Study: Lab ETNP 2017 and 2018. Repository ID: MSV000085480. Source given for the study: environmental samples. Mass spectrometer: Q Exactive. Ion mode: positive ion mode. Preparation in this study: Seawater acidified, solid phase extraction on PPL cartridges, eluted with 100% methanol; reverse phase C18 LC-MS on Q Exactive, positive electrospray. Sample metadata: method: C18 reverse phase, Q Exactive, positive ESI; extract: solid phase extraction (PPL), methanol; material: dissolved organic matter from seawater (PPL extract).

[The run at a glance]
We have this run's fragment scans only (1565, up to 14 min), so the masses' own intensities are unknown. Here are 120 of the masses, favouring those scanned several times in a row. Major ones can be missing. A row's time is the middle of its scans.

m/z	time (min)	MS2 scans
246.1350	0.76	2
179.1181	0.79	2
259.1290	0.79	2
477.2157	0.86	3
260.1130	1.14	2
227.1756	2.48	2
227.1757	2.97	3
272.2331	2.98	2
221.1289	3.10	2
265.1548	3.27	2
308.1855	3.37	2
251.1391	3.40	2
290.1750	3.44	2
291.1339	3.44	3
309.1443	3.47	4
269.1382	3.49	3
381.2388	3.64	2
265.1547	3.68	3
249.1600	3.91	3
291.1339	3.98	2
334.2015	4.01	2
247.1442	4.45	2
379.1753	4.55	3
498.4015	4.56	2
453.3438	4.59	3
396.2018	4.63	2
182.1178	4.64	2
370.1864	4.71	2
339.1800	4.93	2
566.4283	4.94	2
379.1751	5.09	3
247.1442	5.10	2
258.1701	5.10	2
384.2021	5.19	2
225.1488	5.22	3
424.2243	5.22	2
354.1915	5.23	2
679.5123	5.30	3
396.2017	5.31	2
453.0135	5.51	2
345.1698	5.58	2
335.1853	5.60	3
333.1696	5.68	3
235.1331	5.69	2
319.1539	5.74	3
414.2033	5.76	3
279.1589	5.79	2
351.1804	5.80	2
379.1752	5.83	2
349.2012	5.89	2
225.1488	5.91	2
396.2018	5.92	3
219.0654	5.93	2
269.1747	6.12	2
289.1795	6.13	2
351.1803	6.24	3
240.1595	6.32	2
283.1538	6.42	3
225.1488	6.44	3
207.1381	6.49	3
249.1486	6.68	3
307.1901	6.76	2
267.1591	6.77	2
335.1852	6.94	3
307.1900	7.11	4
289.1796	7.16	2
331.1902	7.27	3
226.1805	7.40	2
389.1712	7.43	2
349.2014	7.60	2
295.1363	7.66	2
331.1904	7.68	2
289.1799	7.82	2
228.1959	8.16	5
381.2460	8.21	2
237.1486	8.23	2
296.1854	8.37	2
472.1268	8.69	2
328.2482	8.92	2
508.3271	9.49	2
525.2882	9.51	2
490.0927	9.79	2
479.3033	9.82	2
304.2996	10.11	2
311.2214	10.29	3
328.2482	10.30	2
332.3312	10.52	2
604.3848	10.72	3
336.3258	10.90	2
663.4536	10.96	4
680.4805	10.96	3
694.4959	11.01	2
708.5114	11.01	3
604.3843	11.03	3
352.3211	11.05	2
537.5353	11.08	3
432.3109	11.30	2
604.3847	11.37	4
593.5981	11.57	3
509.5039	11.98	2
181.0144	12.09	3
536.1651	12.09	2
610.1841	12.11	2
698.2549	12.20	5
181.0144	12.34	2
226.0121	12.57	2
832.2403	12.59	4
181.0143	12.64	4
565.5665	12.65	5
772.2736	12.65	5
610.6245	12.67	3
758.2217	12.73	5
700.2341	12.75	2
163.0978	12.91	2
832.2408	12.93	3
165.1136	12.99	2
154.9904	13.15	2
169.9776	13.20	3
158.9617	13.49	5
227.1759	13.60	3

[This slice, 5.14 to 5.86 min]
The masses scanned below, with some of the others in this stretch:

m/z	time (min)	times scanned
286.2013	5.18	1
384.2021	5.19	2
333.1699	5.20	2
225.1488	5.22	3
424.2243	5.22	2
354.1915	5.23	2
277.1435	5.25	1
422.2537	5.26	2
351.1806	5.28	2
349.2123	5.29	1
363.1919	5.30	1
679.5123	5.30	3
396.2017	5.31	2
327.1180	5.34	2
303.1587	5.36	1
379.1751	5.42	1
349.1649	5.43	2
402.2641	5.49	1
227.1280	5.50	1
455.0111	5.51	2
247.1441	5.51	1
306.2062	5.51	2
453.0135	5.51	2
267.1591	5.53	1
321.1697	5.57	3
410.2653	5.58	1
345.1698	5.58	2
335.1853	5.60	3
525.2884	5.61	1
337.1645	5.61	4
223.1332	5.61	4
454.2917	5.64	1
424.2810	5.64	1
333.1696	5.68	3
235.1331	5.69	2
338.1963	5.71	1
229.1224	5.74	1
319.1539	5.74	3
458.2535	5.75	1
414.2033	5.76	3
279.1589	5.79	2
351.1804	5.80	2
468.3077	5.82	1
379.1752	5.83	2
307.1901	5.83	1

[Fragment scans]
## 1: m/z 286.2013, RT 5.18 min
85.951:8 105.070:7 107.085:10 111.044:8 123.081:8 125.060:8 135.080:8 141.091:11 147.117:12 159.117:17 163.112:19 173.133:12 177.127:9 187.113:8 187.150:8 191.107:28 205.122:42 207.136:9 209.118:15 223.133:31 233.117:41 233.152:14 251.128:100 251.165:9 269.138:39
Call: Tentative composition C15H28NO4+.

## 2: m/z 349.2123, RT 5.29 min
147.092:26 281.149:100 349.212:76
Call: Tentative composition C19H29N2O4+.

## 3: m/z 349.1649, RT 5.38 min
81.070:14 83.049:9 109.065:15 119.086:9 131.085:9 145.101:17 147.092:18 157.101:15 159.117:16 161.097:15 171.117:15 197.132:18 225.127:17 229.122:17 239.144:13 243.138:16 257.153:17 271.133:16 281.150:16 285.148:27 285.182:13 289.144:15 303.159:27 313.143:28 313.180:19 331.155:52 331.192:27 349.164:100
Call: Assigned product ions: 331.155 C19H23O5+, 313.143 C19H21O4+, 303.159 C18H23O4+, 285.148 C18H21O3+, 257.153 C17H21O2+, 197.132 C15H17+. Likely formula C19H24O6 ([M+H]+, ion C19H25O6+).

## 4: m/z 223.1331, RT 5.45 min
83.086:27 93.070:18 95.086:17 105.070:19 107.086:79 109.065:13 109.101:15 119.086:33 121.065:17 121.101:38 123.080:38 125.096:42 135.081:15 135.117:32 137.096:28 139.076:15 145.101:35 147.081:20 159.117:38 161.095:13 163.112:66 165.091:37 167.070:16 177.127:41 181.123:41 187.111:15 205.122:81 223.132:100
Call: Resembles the [M+H-H2O]+ spectrum of 2-(6-hydroxy-6-methyloctyl)-2H-furan-5-one (CCC(C)(O)CCCCCC1C=CC(=O)O1, m/z 209.1536); the precursor differs by +O -H2. 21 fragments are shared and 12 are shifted. Ion formula C13H19O3+. Treat the relationship as a lead only.

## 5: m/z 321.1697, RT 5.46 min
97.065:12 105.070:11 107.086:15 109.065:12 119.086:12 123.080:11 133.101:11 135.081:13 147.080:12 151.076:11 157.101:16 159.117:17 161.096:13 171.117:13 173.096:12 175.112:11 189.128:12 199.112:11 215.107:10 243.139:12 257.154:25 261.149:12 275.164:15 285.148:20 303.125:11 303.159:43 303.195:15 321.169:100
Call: Likely formula C18H24O5 ([M+H]+, ion C18H25O5+).

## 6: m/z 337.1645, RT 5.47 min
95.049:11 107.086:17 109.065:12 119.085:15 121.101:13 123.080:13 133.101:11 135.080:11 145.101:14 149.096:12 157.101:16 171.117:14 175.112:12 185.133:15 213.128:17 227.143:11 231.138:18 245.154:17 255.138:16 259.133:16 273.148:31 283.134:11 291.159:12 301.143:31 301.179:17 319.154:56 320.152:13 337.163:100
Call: Likely formula C18H24O6 ([M+H]+, ion C18H25O6+).

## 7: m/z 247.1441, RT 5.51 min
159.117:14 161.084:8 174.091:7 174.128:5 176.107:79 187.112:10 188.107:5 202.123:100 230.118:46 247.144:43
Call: Ion formula C14H19N2O2+; adduct and structure open.

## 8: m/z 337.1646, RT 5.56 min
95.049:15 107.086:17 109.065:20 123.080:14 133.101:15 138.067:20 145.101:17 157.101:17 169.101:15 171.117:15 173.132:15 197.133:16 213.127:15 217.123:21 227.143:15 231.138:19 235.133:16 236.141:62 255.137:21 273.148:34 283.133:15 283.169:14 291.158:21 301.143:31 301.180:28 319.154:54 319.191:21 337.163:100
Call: Ion formula C18H25O6+; adduct and structure open.

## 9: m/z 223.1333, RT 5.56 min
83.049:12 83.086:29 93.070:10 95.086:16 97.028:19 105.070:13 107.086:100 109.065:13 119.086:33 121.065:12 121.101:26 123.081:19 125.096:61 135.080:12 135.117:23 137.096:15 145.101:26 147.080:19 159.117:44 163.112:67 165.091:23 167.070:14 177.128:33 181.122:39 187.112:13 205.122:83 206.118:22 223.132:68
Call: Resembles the [M+H-H2O]+ spectrum of 2-(6-hydroxy-6-methyloctyl)-2H-furan-5-one (CCC(C)(O)CCCCCC1C=CC(=O)O1, m/z 209.1536); the precursor differs by +O -H2. 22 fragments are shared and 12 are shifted. Ion formula C13H19O3+. The link is tentative.

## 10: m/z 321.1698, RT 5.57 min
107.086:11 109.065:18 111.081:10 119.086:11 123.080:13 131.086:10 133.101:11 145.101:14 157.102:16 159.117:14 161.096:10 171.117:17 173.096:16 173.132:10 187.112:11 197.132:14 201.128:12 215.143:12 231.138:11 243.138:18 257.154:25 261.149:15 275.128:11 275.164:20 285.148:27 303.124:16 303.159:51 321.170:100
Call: Peaks explained: 303.159 C18H23O4+, 285.148 C18H21O3+, 257.154 C17H21O2+. Likely formula C18H24O5 ([M+H]+, ion C18H25O5+).

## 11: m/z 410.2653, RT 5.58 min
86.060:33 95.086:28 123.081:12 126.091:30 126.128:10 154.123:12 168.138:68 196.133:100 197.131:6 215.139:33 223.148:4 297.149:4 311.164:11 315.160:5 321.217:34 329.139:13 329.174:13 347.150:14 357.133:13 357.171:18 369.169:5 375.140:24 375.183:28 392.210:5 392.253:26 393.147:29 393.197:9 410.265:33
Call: Tentative composition C21H36N3O5+.

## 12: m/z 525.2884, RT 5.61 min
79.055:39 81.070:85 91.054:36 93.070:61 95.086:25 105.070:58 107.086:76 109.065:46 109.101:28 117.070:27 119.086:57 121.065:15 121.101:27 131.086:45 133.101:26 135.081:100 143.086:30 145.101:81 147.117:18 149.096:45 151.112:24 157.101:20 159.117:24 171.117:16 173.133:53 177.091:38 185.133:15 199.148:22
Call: Candidate ion formulas, none certain: C28H45O7S+, score 0.51; C22H46NaO12+, score 0.44. Top candidate: [M+H]+ of C28H44O7S. Assuming C28H45O7S+: assigned product ions: 135.081 C9H11O+, 81.070 C6H9+.

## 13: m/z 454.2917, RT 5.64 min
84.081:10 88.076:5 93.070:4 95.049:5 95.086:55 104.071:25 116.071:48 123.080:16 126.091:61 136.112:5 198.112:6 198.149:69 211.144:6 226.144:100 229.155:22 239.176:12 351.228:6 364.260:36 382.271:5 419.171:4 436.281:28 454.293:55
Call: Likely formula C23H39N3O6 ([M+H]+, ion C23H40N3O6+).

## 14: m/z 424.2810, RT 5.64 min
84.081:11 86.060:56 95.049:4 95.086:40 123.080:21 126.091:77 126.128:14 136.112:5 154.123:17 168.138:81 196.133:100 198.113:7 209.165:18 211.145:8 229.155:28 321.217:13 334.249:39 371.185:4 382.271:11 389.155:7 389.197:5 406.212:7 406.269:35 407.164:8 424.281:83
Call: Ion formula C22H38N3O5+; adduct and structure open. Class: Carboxylic acids and derivatives.

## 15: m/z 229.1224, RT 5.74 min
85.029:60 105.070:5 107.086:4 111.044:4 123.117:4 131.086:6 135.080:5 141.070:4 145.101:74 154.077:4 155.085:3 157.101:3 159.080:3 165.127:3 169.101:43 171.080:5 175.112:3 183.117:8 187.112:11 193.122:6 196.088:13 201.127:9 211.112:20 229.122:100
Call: Ion formula C15H17O2+; adduct and structure open.

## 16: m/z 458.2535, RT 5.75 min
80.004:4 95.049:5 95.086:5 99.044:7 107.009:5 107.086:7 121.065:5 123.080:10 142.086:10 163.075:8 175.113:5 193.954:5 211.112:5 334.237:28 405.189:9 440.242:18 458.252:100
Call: Assigned product ions: 334.237 C20H32NO3+, 163.075 C10H11O2+, 142.086 C7H12NO2+, 123.080 C8H11O+. Tentative composition C26H36NO6+.

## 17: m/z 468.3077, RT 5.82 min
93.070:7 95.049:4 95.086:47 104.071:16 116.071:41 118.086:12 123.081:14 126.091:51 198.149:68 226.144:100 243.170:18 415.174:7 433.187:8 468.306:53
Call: Ion formula C24H42N3O6+; adduct and structure open.

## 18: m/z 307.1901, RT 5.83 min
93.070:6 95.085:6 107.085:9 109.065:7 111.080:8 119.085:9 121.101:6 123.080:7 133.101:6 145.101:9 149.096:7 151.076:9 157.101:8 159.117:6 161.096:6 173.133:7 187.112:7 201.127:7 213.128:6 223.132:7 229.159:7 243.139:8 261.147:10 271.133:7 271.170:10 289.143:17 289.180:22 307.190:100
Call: Assigned ions: 289.180 C18H25O3+, 271.170 C18H23O2+, 151.076 C9H11O2+, 145.101 C11H13+, 119.085 C9H11+, 107.085 C8H11+. Ion formula C18H27O4+; adduct and structure open.

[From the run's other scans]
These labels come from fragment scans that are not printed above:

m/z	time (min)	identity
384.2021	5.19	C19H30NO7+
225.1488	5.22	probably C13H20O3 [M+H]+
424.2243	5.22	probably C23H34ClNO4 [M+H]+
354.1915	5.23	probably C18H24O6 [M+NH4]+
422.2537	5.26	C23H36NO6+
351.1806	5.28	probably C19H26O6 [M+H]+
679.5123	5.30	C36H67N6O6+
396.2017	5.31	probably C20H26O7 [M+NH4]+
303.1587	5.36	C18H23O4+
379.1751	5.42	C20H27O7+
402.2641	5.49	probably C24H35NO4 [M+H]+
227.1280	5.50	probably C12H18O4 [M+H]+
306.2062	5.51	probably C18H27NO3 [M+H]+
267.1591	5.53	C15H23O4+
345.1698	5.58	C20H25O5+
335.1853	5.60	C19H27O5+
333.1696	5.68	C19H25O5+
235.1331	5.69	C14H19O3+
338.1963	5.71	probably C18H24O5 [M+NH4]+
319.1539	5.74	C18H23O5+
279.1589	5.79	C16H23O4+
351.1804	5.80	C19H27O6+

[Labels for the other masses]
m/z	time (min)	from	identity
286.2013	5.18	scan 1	tentatively C15H28NO4+
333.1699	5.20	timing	probably [M+H-H2O]+ of the molecule that gives 351.1806 (C19H26O6)
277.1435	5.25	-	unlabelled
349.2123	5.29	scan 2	tentatively C19H29N2O4+
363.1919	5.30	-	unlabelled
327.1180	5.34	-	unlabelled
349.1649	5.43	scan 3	probably C19H24O6 [M+H]+
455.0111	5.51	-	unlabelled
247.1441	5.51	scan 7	C14H19N2O2+
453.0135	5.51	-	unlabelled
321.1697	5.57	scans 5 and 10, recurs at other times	probably C18H24O5 [M+H]+ (perhaps background, or a peak's tail)
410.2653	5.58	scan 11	tentatively C21H36N3O5+
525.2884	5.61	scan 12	unlabelled
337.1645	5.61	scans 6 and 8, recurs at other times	probably C18H24O6 [M+H]+ (perhaps background, or a peak's tail)
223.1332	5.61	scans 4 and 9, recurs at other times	C13H19O3+ (perhaps background, or a peak's tail)
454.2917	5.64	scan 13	probably C23H39N3O6 [M+H]+
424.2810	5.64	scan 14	C22H38N3O5+
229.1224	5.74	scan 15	C15H17O2+
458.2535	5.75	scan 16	tentatively C26H36NO6+
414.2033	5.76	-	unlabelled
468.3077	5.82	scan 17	C24H42N3O6+
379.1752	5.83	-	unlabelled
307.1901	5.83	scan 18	C18H27O4+

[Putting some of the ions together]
- At 5.28 min, 2 masses probably come from one molecule, C19H26O6: 351.1806 [M+H]+ and 333.1699 [M+H-H2O]+.